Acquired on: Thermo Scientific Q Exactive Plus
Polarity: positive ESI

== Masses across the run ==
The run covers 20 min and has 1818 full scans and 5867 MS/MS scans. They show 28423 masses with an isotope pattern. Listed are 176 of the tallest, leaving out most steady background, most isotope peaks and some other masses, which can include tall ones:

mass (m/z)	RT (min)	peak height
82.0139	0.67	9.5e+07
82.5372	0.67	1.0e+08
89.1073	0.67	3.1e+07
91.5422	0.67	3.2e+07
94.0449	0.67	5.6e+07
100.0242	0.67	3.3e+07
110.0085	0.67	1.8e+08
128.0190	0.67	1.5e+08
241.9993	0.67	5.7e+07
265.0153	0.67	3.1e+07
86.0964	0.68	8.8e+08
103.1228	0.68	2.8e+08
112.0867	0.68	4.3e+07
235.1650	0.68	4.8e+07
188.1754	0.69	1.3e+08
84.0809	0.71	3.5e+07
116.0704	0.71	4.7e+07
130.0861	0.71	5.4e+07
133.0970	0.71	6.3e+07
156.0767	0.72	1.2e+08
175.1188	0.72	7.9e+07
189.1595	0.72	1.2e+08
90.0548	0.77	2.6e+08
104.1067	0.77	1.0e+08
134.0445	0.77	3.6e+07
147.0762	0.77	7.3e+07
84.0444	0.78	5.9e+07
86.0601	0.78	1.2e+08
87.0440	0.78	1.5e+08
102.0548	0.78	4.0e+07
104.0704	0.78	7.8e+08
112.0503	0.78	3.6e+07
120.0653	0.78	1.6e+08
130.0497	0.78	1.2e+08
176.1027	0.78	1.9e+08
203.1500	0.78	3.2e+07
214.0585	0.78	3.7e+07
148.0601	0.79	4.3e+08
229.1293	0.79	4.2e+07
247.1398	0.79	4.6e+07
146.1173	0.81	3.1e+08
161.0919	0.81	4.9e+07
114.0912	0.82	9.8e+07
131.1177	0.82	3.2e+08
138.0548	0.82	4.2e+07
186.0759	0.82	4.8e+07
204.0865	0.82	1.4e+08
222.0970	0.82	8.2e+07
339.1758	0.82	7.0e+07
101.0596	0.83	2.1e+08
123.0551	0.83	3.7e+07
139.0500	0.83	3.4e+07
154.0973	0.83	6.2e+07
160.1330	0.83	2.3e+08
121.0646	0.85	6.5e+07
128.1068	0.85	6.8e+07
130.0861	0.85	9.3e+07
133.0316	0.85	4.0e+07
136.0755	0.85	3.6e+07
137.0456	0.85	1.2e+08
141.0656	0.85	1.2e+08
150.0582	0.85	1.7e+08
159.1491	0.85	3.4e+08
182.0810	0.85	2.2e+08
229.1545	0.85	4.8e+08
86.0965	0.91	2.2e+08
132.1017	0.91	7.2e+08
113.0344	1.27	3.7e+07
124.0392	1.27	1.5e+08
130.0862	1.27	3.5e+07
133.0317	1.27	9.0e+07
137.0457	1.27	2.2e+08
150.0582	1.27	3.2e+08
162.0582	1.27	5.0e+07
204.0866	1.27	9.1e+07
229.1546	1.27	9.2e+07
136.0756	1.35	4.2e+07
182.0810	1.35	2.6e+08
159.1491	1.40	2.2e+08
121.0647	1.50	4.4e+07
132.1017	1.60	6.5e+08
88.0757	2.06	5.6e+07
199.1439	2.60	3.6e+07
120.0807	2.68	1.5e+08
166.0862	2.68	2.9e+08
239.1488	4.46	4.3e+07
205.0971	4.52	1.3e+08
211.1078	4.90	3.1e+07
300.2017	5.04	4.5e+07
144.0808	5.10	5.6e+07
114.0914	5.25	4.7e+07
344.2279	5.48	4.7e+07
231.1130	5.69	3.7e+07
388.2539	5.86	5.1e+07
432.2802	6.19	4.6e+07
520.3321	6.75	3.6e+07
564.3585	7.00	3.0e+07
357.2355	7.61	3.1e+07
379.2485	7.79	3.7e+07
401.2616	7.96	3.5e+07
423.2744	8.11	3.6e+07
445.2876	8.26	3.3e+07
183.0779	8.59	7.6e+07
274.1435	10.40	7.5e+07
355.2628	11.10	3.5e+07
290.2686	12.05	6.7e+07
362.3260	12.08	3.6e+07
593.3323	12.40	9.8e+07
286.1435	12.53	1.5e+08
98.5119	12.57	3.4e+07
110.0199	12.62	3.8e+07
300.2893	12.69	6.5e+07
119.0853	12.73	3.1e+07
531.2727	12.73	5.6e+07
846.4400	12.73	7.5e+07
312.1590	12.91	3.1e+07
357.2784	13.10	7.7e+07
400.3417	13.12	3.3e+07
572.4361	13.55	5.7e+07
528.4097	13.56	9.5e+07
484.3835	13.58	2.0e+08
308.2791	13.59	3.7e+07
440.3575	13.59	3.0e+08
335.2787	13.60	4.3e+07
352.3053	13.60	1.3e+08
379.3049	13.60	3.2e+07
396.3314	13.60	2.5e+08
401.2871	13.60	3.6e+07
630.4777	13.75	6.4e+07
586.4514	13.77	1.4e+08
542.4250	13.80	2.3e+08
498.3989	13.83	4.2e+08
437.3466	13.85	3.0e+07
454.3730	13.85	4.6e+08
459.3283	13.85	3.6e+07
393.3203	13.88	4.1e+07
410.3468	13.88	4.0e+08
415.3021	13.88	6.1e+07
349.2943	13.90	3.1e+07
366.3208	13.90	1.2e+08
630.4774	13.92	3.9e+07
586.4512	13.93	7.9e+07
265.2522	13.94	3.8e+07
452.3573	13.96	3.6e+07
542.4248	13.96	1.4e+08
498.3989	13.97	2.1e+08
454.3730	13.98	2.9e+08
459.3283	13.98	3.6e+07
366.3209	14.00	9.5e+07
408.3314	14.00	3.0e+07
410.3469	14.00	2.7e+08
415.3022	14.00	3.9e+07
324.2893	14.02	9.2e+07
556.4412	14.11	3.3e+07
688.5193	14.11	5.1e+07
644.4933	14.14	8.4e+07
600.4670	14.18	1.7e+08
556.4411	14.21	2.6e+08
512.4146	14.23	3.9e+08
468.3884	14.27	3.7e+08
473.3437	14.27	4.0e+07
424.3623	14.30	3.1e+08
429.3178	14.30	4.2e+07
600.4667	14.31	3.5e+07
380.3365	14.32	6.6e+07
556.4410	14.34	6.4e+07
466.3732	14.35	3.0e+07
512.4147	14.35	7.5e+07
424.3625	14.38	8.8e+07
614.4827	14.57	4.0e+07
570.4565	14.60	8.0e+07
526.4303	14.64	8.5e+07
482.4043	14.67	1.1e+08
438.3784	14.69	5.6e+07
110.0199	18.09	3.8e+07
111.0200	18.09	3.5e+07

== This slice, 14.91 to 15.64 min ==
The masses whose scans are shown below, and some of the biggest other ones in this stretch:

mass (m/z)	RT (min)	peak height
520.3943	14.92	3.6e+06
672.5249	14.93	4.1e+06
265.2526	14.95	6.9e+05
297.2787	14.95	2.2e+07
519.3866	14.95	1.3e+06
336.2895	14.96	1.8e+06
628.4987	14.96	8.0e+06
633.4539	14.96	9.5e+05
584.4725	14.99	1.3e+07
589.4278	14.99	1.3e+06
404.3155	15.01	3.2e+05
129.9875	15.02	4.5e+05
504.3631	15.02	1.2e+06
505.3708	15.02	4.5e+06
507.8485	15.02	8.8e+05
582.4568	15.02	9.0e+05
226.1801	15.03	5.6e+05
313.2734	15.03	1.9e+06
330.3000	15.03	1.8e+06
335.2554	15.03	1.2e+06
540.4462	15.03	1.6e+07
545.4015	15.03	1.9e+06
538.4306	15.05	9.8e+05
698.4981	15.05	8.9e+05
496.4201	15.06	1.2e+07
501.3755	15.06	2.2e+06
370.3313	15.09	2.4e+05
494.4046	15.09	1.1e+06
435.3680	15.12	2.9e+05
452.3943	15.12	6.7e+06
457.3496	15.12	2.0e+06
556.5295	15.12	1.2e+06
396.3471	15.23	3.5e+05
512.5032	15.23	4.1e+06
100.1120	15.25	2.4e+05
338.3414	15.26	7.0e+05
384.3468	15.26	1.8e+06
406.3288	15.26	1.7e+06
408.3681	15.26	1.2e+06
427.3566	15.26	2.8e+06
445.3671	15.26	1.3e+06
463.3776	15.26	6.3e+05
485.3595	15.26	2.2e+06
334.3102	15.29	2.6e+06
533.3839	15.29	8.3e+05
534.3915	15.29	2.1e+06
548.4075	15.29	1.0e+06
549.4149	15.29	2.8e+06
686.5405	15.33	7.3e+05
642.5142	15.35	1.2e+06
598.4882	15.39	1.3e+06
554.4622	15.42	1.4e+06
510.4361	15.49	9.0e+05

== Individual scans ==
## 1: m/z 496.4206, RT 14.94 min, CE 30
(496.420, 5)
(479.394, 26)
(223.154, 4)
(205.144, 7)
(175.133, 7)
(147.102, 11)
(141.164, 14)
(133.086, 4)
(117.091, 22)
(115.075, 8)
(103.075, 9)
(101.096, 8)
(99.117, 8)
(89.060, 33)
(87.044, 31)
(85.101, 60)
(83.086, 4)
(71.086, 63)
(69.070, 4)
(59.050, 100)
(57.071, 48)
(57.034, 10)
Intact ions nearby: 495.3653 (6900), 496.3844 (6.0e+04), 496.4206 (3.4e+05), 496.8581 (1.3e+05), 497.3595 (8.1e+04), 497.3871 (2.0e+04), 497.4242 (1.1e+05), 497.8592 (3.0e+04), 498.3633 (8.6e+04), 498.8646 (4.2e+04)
Likely formula C26H54O7 ([M+NH4]+, ion C26H58NO7+).
Possible structures for C26H54O7 [M+NH4]+ (probability): CCCCCCCCCCOCC(C)OCC(C)OCC(C)OCC(C)OCCOCCO (in silico), p=0.21; not listed, p=0.79
Peaks: 496.420 = precursor; 479.394 = C26H55O7+ loss of NH3; 223.154 = C10H23O5+; 205.144 = C10H21O4+; 175.133 = C9H19O3+; 147.102 = C7H15O3+; 141.164 = C10H21+; 117.091 = C6H13O2+; 115.075 = C6H11O2+; 103.075 = C5H11O2+; 101.096 = C6H13O+; 99.117 = C7H15+; 87.044 = C4H7O2+; 85.101 = C6H13+; 83.086 = C6H11+; 71.086 = C5H11+; 69.070 = C5H9+; 59.050 = C3H7O+; 57.071 = C4H9+; 57.034 = C3H5O+

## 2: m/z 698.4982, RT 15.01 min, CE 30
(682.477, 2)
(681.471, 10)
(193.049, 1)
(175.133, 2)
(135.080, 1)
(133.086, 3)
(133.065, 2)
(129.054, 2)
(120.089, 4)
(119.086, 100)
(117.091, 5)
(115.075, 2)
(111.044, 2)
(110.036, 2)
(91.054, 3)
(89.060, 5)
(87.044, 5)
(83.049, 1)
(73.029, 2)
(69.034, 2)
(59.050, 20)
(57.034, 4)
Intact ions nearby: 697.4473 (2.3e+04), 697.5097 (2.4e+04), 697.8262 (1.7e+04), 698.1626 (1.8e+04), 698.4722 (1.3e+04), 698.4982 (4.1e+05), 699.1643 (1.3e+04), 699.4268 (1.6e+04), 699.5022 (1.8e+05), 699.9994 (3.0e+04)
Ion formula probably C42H68NO7+.
Peaks: 681.471 = C42H65O7+ loss of NH3; 119.086 = C9H11+; 117.091 = C6H13O2+; 87.044 = C4H7O2+; 59.050 = C3H7O+

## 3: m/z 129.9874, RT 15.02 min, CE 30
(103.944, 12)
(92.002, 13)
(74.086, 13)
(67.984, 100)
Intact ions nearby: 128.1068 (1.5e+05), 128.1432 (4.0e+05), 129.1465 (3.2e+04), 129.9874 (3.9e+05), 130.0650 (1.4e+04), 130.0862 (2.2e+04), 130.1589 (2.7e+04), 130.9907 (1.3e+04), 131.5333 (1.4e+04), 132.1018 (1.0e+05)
Reads as inorganic or metal-containing ion.

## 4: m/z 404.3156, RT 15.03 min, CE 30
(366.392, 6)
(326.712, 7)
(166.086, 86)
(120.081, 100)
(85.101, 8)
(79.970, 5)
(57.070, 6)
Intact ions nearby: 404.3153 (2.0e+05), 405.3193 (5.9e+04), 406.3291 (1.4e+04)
Likely Phe-C16:0, CCCCCCCCCCCCCCCC(=O)NC(Cc1ccccc1)C(=O)O or a close isomer (C25H41NO3, [M+H]+). Class: Carboxylic acids and derivatives.
Peaks: 166.086 = C9H12NO2+; 120.081 = C8H10N+; 85.101 = C6H13+; 57.070 = C4H9+

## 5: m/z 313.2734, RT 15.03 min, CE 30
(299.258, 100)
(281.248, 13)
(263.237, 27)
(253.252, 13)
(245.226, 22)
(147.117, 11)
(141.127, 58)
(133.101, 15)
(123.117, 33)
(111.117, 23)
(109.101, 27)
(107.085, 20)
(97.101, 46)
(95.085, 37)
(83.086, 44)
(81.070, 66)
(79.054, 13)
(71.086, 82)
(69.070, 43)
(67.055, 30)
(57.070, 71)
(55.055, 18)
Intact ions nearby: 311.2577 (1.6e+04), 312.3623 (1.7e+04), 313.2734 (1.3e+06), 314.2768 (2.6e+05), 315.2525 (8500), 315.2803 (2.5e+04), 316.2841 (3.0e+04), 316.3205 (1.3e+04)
Ion formula C19H37O3+; adduct and structure open. Class: Fatty Acyls. May be an in-source fragment.
Peaks: 299.258 = C18H35O3+ loss of CH2; 281.248 = C18H33O2+ loss of CH4O; 263.237 = C18H31O+; 253.252 = C17H33O+ loss of C2H4O2; 245.226 = C18H29+; 147.117 = C11H15+; 141.127 = C9H17O+ loss of C10H20O2; 133.101 = C10H13+; 123.117 = C9H15+ loss of C10H22O3; 111.117 = C8H15+; 109.101 = C8H13+; 107.085 = C8H11+; 97.101 = C7H13+; 95.085 = C7H11+; 83.086 = C6H11+; 81.070 = C6H9+; 79.054 = C6H7+; 71.086 = C5H11+; 69.070 = C5H9+; 67.055 = C5H7+; 57.070 = C4H9+; 55.055 = C4H7+

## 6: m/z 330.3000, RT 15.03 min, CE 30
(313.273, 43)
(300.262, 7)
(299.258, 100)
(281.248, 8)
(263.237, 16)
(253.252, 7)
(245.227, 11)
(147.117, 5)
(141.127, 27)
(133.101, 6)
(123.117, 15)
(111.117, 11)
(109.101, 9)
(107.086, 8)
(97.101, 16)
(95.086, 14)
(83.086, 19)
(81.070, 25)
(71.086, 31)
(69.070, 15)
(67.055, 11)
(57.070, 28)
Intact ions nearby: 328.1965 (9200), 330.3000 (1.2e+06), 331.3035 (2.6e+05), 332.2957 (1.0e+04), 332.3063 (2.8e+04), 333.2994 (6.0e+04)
Comes out with scan 5, and the two masses fit one molecule, C19H36O3, as [M+H]+ there and [M+NH4]+ here. That would make the ion C19H40NO3+.
Peaks: 313.273 = C19H37O3+ loss of NH3; 299.258 = C18H35O3+ loss of CH5N; 281.248 = C18H33O2+; 263.237 = C18H31O+; 253.252 = C17H33O+ loss of C2H7NO2; 245.227 = C18H29+; 147.117 = C11H15+; 141.127 = C9H17O+ loss of C10H23NO2; 133.101 = C10H13+; 123.117 = C9H15+; 111.117 = C8H15+; 109.101 = C8H13+; 107.086 = C8H11+; 97.101 = C7H13+; 95.086 = C7H11+; 83.086 = C6H11+; 81.070 = C6H9+; 71.086 = C5H11+; 69.070 = C5H9+; 67.055 = C5H7+; 57.070 = C4H9+

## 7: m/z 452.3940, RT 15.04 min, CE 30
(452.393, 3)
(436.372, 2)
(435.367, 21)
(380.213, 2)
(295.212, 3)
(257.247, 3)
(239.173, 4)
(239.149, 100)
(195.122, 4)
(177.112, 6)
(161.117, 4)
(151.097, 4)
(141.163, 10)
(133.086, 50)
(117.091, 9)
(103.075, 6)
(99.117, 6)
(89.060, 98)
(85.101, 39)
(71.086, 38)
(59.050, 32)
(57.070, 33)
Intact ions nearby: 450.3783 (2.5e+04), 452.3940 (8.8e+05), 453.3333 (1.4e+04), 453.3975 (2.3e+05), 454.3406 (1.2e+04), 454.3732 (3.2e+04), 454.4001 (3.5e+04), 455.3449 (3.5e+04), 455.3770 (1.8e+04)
Likely CCCCCCCCCCCCCCOCCOCCOCCOCCOCCO or a close isomer (C24H50O6, [M+NH4]+). Class: Organooxygen compounds.
Peaks: 452.393 = precursor; 435.367 = C24H51O6+ loss of NH3; 239.149 = C10H23O6+; 195.122 = C8H19O5+; 151.097 = C6H15O4+; 141.163 = C10H21+; 117.091 = C6H13O2+; 103.075 = C5H11O2+; 99.117 = C7H15+; 85.101 = C6H13+; 71.086 = C5H11+; 59.050 = C3H7O+; 57.070 = C4H9+

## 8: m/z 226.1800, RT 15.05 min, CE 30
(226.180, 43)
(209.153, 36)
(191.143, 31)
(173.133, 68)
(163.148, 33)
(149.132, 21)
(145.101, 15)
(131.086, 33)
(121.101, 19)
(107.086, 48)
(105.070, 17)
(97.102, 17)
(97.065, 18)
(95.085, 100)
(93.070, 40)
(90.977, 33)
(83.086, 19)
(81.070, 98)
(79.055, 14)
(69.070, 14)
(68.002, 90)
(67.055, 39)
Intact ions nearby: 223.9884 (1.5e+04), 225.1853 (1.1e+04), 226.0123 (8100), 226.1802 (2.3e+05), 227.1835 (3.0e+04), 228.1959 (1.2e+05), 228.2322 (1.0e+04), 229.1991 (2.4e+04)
Ion formula C13H24NO2+; adduct and structure open.
Peaks: 226.180 = precursor; 209.153 = C13H21O2+ loss of NH3; 191.143 = C13H19O+ loss of H2O + NH3; 173.133 = C13H17+ loss of 2 H2O + NH3; 163.148 = C12H19+ loss of CH5NO2; 149.132 = C11H17+ loss of C2H7NO2; 145.101 = C11H13+; 131.086 = C10H11+; 121.101 = C9H13+ loss of C4H11NO2; 107.086 = C8H11+ loss of C5H13NO2; 105.070 = C8H9+; 97.102 = C7H13+ loss of C6H11NO2; 97.065 = C6H9O+ loss of C7H15NO; 95.085 = C7H11+ loss of C6H13NO2; 93.070 = C7H9+ loss of C6H15NO2; 83.086 = C6H11+ loss of C7H13NO2; 81.070 = C6H9+ loss of C7H15NO2; 79.055 = C6H7+ loss of C7H17NO2; 69.070 = C5H9+ loss of C8H15NO2; 67.055 = C5H7+ loss of C8H17NO2

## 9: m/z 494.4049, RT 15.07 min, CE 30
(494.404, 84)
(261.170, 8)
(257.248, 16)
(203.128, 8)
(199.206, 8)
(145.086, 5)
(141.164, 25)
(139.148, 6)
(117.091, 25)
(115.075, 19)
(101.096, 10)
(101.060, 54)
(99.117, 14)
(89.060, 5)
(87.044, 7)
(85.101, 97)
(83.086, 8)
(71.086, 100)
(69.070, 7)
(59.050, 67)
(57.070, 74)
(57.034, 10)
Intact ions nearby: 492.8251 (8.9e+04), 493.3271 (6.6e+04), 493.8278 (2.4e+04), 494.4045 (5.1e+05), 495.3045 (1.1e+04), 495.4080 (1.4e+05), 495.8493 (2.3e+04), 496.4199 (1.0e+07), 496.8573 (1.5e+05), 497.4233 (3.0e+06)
Likely formula C26H52O7 ([M+NH4]+, ion C26H56NO7+).
Peaks: 494.404 = precursor; 261.170 = C13H25O5+; 257.248 = C16H33O2+; 203.128 = C10H19O4+; 199.206 = C13H27O+; 145.086 = C7H13O3+; 141.164 = C10H21+; 139.148 = C10H19+; 117.091 = C6H13O2+; 115.075 = C6H11O2+; 101.096 = C6H13O+; 101.060 = C5H9O2+; 99.117 = C7H15+; 87.044 = C4H7O2+; 85.101 = C6H13+; 83.086 = C6H11+; 71.086 = C5H11+; 69.070 = C5H9+; 59.050 = C3H7O+; 57.070 = C4H9+; 57.034 = C3H5O+

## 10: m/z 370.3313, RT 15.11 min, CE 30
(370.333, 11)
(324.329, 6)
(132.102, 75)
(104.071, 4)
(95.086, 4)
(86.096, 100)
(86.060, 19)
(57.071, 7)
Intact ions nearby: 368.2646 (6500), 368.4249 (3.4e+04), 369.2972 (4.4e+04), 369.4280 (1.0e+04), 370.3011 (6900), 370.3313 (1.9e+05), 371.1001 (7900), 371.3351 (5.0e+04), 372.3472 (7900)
Likely formula C22H43NO3 ([M+H]+, ion C22H44NO3+). Class: Carboxylic acids and derivatives.
Peaks: 370.333 = precursor; 132.102 = C6H14NO2+; 104.071 = C4H10NO2+; 86.096 = C5H12N+; 86.060 = C4H8NO+; 57.071 = C4H9+

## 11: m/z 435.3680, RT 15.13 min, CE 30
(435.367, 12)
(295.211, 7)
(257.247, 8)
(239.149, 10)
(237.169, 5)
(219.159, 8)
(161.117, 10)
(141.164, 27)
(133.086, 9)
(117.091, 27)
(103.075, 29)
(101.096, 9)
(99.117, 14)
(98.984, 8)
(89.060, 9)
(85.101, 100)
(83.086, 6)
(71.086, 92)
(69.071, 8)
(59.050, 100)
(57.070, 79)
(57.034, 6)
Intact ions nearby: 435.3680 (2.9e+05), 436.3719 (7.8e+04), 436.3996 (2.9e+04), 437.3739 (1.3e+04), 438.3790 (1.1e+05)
Appears at about the same time as scan 7, and together they fit one molecule, C24H50O6, as [M+NH4]+ there and [M+H]+ here. The ion is then C24H51O6+.
Peaks: 435.367 = precursor; 295.211 = C14H31O6+ loss of C10H20; 257.247 = C16H33O2+ loss of C8H18O4; 239.149 = C10H23O6+ loss of C14H28; 237.169 = C11H25O5+ loss of C13H26O; 219.159 = C11H23O4+; 161.117 = C8H17O3+; 141.164 = C10H21+; 117.091 = C6H13O2+; 103.075 = C5H11O2+; 101.096 = C6H13O+; 99.117 = C7H15+; 85.101 = C6H13+; 83.086 = C6H11+; 71.086 = C5H11+; 69.071 = C5H9+; 59.050 = C3H7O+; 57.070 = C4H9+; 57.034 = C3H5O+

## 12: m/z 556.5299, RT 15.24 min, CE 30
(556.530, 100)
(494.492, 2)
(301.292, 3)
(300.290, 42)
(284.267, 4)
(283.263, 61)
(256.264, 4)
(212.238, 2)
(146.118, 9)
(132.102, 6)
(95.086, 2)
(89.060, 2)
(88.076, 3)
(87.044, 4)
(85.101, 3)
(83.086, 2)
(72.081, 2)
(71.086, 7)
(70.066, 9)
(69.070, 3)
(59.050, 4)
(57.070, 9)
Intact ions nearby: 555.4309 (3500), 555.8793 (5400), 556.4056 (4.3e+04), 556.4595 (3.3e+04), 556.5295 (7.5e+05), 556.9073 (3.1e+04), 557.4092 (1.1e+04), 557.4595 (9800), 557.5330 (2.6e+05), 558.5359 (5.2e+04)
Ion formula probably C34H70NO4+.
Peaks: 556.530 = precursor; 300.290 = C18H38NO2+; 283.263 = C18H35O2+; 256.264 = C16H34NO+; 146.118 = C7H16NO2+; 132.102 = C6H14NO2+; 88.076 = C4H10NO+; 87.044 = C4H7O2+; 85.101 = C6H13+; 71.086 = C5H11+; 70.066 = C4H8N+; 69.070 = C5H9+; 59.050 = C3H7O+; 57.070 = C4H9+

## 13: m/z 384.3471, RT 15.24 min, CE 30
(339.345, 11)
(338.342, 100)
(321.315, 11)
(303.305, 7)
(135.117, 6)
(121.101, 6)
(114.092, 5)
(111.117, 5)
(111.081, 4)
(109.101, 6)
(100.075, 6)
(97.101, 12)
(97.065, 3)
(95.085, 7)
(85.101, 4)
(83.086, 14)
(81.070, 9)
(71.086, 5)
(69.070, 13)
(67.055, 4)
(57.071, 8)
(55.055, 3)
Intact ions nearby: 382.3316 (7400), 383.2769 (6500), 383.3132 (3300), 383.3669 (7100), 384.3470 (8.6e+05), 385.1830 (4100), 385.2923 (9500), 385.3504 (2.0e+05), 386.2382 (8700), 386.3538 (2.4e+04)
Likely formula C23H45NO3 ([M+H]+, ion C23H46NO3+).
Peaks: 338.342 = C22H44NO+ loss of CH2O2; 321.315 = C22H41O+ loss of CH5NO2; 303.305 = C22H39+; 135.117 = C10H15+; 121.101 = C9H13+; 114.092 = C6H12NO+; 111.117 = C8H15+; 109.101 = C8H13+; 100.075 = C5H10NO+; 97.101 = C7H13+; 95.085 = C7H11+; 83.086 = C6H11+; 81.070 = C6H9+; 71.086 = C5H11+; 69.070 = C5H9+; 57.071 = C4H9+

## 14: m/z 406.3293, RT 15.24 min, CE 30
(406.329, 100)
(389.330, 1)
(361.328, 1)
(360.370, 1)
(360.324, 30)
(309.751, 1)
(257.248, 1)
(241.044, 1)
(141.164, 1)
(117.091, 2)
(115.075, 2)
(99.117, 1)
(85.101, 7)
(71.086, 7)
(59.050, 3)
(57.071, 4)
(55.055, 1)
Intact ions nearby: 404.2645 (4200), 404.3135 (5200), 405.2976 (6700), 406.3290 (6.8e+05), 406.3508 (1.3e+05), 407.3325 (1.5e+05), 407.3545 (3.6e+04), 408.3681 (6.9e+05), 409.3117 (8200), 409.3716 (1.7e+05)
Elutes with scan 13, and together they fit one molecule, C23H45NO3, as [M+H]+ there and [M+Na]+ here. That would make the ion C23H45NNaO3+.
Peaks: 406.329 = precursor; 360.324 = C22H43NNaO+ loss of CH2O2; 257.248 = C16H33O2+ loss of C7H12NNaO; 141.164 = C10H21+; 117.091 = C6H13O2+; 115.075 = C6H11O2+; 85.101 = C6H13+; 71.086 = C5H11+; 59.050 = C3H7O+; 57.071 = C4H9+

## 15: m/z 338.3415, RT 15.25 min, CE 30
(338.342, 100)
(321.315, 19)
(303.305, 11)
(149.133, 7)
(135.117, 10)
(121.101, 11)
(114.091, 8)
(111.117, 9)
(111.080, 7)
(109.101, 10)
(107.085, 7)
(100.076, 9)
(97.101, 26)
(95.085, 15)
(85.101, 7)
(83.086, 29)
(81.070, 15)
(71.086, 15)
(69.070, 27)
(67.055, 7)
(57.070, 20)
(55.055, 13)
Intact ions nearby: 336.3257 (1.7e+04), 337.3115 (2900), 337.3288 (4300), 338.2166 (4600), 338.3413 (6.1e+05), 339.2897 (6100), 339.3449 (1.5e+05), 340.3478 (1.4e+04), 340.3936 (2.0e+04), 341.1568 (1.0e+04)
Elutes with scan 13, whose fragments include this mass, so it may be a piece formed before the scan. Without that clue: Ion formula C22H44NO+; adduct and structure open. Class: Fatty Acyls.
Peaks: 338.342 = precursor; 321.315 = C22H41O+ loss of NH3; 303.305 = C22H39+ loss of H2O + NH3; 149.133 = C11H17+; 135.117 = C10H15+; 121.101 = C9H13+; 114.091 = C6H12NO+; 111.117 = C8H15+; 111.080 = C7H11O+; 109.101 = C8H13+; 107.085 = C8H11+; 100.076 = C5H10NO+; 97.101 = C7H13+; 95.085 = C7H11+; 85.101 = C6H13+; 83.086 = C6H11+; 81.070 = C6H9+; 71.086 = C5H11+; 69.070 = C5H9+; 67.055 = C5H7+; 57.070 = C4H9+; 55.055 = C4H7+

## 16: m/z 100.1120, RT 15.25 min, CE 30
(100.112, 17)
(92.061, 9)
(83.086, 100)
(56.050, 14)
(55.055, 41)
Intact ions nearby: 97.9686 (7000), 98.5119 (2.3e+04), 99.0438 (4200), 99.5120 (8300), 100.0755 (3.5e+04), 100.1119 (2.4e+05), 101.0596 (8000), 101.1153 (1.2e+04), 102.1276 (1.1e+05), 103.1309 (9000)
Ion formula C6H14N+; adduct and structure open.
Possible structures for C6H13N [M+H]+ (probability): Cyclohexylamine, NC1CCCCC1, p=0.13; 1,2-dimethylcyclobutan-1-amine, CC1CCC1(C)N, p=0.05; CC1CCCCN1, p=0.04; 2-ethylbut-2-en-1-amine, CC=C(CC)CN, p=0.04; not listed, p=0.74
Peaks: 100.112 = precursor; 83.086 = C6H11+ loss of NH3; 56.050 = C3H6N+ loss of C3H8; 55.055 = C4H7+ loss of C2H7N

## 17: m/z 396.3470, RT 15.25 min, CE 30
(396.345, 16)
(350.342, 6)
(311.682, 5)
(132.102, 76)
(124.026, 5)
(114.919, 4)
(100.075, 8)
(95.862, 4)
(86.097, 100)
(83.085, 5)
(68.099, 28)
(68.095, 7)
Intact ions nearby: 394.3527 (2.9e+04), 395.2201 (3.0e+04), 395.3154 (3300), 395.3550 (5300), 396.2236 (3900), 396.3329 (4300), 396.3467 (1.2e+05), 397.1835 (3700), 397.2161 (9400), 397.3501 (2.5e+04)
Likely formula C24H45NO3 ([M+H]+, ion C24H46NO3+). Class: Carboxylic acids and derivatives.
Peaks: 396.345 = precursor; 350.342 = C23H44NO+ loss of CH2O2; 132.102 = C6H14NO2+; 100.075 = C5H10NO+; 86.097 = C5H12N+; 83.085 = C6H11+

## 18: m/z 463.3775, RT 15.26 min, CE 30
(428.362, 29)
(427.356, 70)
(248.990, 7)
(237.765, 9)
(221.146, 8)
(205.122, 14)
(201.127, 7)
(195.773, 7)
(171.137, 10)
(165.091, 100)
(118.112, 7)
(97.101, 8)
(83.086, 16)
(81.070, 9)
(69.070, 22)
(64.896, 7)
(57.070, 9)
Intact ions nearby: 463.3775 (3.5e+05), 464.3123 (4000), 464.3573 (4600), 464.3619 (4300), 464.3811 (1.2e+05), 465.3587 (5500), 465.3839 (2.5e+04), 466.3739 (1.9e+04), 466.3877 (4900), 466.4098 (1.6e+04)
Likely formula C29H50O4 ([M+H]+, ion C29H51O4+). Class: Prenol lipids.
Possible structures for C29H50O4 [M+H]+ (probability): Cc1c(C)c2c(c(C)c1O)CCC(C)(CCCC(C)CCCC(C)(O)CCCC(C)(C)O)O2, p=0.45; Cc1c(C)c2c(c(C)c1O)CCC(C)(CCCC(C)CC(O)CC(C)CCCC(C)(C)O)O2, p=0.07; CC1=C(C)C(=O)C(CCC(C)(O)CCCC(C)CCCC(C)CCCC(C)CO)=C(C)C1=O, p=0.04; not listed, p=0.44
Peaks: 427.356 = C29H47O2+ loss of 2 H2O; 205.122 = C13H17O2+; 201.127 = C14H17O+; 171.137 = C10H19O2+; 165.091 = C10H13O2+; 97.101 = C7H13+; 83.086 = C6H11+; 81.070 = C6H9+; 69.070 = C5H9+; 57.070 = C4H9+

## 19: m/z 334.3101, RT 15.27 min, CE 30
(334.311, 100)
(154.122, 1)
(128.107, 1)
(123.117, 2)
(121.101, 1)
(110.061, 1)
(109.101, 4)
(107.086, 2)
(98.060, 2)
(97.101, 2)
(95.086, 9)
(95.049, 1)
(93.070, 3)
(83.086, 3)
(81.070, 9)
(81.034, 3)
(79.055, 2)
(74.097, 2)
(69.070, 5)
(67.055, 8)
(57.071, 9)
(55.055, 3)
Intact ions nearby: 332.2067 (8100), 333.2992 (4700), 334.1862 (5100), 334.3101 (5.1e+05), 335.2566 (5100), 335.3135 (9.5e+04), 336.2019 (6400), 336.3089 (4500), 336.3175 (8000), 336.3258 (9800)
Ion formula C22H40NO+; adduct and structure open. Class: Fatty Acyls.
Peaks: 334.311 = precursor; 154.122 = C9H16NO+ loss of C13H24; 128.107 = C7H14NO+; 123.117 = C9H15+; 121.101 = C9H13+; 110.061 = C6H8NO+; 109.101 = C8H13+; 107.086 = C8H11+; 98.060 = C5H8NO+; 97.101 = C7H13+; 95.086 = C7H11+; 95.049 = C6H7O+; 93.070 = C7H9+; 83.086 = C6H11+; 81.070 = C6H9+; 81.034 = C5H5O+; 79.055 = C6H7+; 74.097 = C4H12N+; 69.070 = C5H9+; 67.055 = C5H7+; 57.071 = C4H9+; 55.055 = C4H7+

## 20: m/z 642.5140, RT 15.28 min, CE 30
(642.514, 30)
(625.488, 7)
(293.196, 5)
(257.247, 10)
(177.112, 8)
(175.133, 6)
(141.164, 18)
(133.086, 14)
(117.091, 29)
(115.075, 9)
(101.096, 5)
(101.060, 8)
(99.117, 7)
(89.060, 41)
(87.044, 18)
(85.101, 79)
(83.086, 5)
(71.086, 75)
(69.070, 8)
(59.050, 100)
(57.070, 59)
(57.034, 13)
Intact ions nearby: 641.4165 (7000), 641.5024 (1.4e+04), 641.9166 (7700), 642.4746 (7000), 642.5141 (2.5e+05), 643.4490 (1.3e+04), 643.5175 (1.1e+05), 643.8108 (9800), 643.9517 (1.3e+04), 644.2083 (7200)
Likely formula C33H68O10 ([M+NH4]+, ion C33H72NO10+). Class: Organooxygen compounds.
Possible structures for C33H68O10 [M+NH4]+ (probability): CCCCCCCCCCOCC(C)OCC(C)OCC(C)OCC(C)OCC(C)OCCOCCOCCOCCO (in silico), p=0.21; not listed, p=0.79
Peaks: 642.514 = precursor; 625.488 = C33H69O10+ loss of NH3; 293.196 = C14H29O6+; 257.247 = C16H33O2+; 177.112 = C8H17O4+; 175.133 = C9H19O3+; 141.164 = C10H21+; 133.086 = C6H13O3+; 117.091 = C6H13O2+; 115.075 = C6H11O2+; 101.096 = C6H13O+; 101.060 = C5H9O2+; 99.117 = C7H15+; 89.060 = C4H9O2+; 87.044 = C4H7O2+; 85.101 = C6H13+; 83.086 = C6H11+; 71.086 = C5H11+; 69.070 = C5H9+; 59.050 = C3H7O+; 57.070 = C4H9+; 57.034 = C3H5O+

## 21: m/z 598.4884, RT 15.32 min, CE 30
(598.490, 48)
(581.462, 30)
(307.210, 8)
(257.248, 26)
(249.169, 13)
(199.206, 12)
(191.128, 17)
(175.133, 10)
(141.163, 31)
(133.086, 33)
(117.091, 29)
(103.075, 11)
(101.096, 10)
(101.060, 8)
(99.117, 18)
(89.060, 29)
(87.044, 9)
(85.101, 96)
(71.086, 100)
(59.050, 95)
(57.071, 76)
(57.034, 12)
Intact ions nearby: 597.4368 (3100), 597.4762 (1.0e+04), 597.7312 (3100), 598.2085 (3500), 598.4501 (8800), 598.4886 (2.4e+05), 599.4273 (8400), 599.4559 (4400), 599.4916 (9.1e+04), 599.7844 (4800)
Likely formula C31H64O9 ([M+NH4]+, ion C31H68NO9+). Class: Organooxygen compounds.
Possible structures for C31H64O9 [M+NH4]+ (probability): CCCCCCCCCCOCC(C)OCC(C)OCC(C)OCC(C)OCC(C)OCCOCCOCCO (in silico), p=0.13; not listed, p=0.87
Peaks: 598.490 = precursor; 581.462 = C31H65O9+ loss of NH3; 307.210 = C15H31O6+; 257.248 = C16H33O2+; 249.169 = C12H25O5+; 199.206 = C13H27O+; 191.128 = C9H19O4+; 175.133 = C9H19O3+; 141.163 = C10H21+; 117.091 = C6H13O2+; 103.075 = C5H11O2+; 101.096 = C6H13O+; 101.060 = C5H9O2+; 99.117 = C7H15+; 87.044 = C4H7O2+; 85.101 = C6H13+; 71.086 = C5H11+; 59.050 = C3H7O+; 57.071 = C4H9+; 57.034 = C3H5O+

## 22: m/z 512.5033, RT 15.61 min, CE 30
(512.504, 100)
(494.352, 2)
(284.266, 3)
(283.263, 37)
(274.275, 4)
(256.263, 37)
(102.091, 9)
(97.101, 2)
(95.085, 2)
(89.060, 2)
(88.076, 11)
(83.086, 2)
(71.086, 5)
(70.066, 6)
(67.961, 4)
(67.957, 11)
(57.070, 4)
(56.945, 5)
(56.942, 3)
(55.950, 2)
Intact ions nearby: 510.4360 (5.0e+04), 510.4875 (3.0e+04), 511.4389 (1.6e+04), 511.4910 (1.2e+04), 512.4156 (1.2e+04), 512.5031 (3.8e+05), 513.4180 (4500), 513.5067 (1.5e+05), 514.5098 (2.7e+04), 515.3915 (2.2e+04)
Ion formula C32H66NO3+; adduct and structure open.
Peaks: 512.504 = precursor; 283.263 = C18H35O2+; 274.275 = C16H36NO2+; 256.263 = C16H34NO+; 102.091 = C5H12NO+; 97.101 = C7H13+; 95.085 = C7H11+; 88.076 = C4H10NO+; 83.086 = C6H11+; 71.086 = C5H11+; 70.066 = C4H8N+; 57.070 = C4H9+

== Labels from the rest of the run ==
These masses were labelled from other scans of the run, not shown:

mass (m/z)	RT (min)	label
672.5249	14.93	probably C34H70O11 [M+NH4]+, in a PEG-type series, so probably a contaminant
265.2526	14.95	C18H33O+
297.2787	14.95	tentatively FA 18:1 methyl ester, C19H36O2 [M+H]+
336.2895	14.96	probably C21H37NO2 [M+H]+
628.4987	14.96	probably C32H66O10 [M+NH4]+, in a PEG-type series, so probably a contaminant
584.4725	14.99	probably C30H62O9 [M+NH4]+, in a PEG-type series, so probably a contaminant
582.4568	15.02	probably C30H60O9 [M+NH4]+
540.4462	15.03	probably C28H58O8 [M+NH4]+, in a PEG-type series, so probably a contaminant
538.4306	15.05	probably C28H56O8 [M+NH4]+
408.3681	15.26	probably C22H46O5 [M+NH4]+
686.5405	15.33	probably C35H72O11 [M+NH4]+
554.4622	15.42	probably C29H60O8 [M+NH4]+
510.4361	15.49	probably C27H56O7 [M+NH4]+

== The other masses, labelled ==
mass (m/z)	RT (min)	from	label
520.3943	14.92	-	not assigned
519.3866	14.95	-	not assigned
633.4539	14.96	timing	probably [M+Na]+ of the molecule that gives 628.4987 (C32H66O10), in a PEG-type series, so probably a contaminant
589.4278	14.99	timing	probably [M+Na]+ of the molecule that gives 584.4725 (C30H62O9), in a PEG-type series, so probably a contaminant
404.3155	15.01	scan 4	likely Phe-C16:0 or an isomer, C25H41NO3 [M+H]+
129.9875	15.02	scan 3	probably an inorganic or metal-containing ion
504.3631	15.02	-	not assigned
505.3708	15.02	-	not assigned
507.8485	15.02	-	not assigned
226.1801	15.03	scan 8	C13H24NO2+
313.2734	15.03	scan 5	C19H37O3+, which with 335.2554 and 330.3000 fits [M+H]+ of C19H36O3
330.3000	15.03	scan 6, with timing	probably [M+NH4]+ of the molecule that gives 313.2734 (C19H36O3)
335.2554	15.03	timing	probably [M+Na]+ of the molecule that gives 313.2734 (C19H36O3)
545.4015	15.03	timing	probably [M+Na]+ of the molecule that gives 540.4462 (C28H58O8), in a PEG-type series, so probably a contaminant
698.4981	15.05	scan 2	tentatively C42H68NO7+
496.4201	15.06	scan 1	probably C26H54O7 [M+NH4]+, in a PEG-type series, so probably a contaminant
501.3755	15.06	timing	probably [M+Na]+ of the molecule that gives 496.4201 (C26H54O7), in a PEG-type series, so probably a contaminant
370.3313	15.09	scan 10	probably C22H43NO3 [M+H]+
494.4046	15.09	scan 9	probably C26H52O7 [M+NH4]+
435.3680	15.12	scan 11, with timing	probably [M+H]+ of the molecule that gives 452.3943 (likely CCCCCCCCCCCCCCOCCOCCOCCOCCOCCO or an isomer), usually a lab contaminant
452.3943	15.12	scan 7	likely CCCCCCCCCCCCCCOCCOCCOCCOCCOCCO or an isomer, C24H50O6 [M+NH4]+, usually a lab contaminant
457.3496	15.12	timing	probably [M+Na]+ of the molecule that gives 452.3943 (likely CCCCCCCCCCCCCCOCCOCCOCCOCCOCCO or an isomer), usually a lab contaminant
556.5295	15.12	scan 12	tentatively C34H70NO4+
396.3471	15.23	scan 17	probably C24H45NO3 [M+H]+
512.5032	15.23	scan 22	C32H66NO3+
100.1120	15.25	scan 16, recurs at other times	C6H14N+ (perhaps background, or a peak's tail)
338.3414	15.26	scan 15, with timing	C22H44NO+, probably an in-source fragment of the molecule that gives 384.3468 (C23H45NO3)
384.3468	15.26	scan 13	probably C23H45NO3 [M+H]+
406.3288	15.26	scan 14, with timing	probably [M+Na]+ of the molecule that gives 384.3468 (C23H45NO3)
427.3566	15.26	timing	probably [M+H-2H2O]+ of the molecule that gives 463.3776 (C29H50O4)
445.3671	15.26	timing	probably [M+H-H2O]+ of the molecule that gives 463.3776 (C29H50O4)
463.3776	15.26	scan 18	probably C29H50O4 [M+H]+
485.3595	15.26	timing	probably [M+Na]+ of the molecule that gives 463.3776 (C29H50O4)
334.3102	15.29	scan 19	C22H40NO+
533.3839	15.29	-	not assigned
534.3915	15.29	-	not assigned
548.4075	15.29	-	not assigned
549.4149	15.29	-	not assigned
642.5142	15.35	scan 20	probably C33H68O10 [M+NH4]+
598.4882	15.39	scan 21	probably C31H64O9 [M+NH4]+

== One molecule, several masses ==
- At 14.96 min, 2 masses probably come from one molecule, C32H66O10, in a PEG-type series, so probably a contaminant: 628.4987 [M+NH4]+ and 633.4539 [M+Na]+.
- At 14.99 min, 2 masses probably come from one molecule, C30H62O9, in a PEG-type series, so probably a contaminant: 584.4725 [M+NH4]+ and 589.4278 [M+Na]+.
- At 15.03 min, 2 masses probably come from one molecule, C28H58O8, in a PEG-type series, so probably a contaminant: 540.4462 [M+NH4]+ and 545.4015 [M+Na]+.
- At 15.03 min, 3 masses probably come from one molecule, C19H36O3: 313.2734 [M+H]+, 335.2554 [M+Na]+ and 330.3000 [M+NH4]+.
- At 15.06 min, 2 masses probably come from one molecule, C26H54O7, in a PEG-type series, so probably a contaminant: 496.4201 [M+NH4]+ and 501.3755 [M+Na]+.
- At 15.12 min, 3 masses probably come from one molecule, likely CCCCCCCCCCCCCCOCCOCCOCCOCCOCCO or an isomer (C24H50O6), usually a lab contaminant: 452.3943 [M+NH4]+, 435.3680 [M+H]+ and 457.3496 [M+Na]+.
- At 15.26 min, 3 masses probably come from one molecule, C23H45NO3: 384.3468 [M+H]+, 406.3288 [M+Na]+ and 338.3414 fragment.
- At 15.26 min, 4 masses probably come from one molecule, C29H50O4: 463.3776 [M+H]+, 485.3595 [M+Na]+, 445.3671 [M+H-H2O]+ and 427.3566 [M+H-2H2O]+.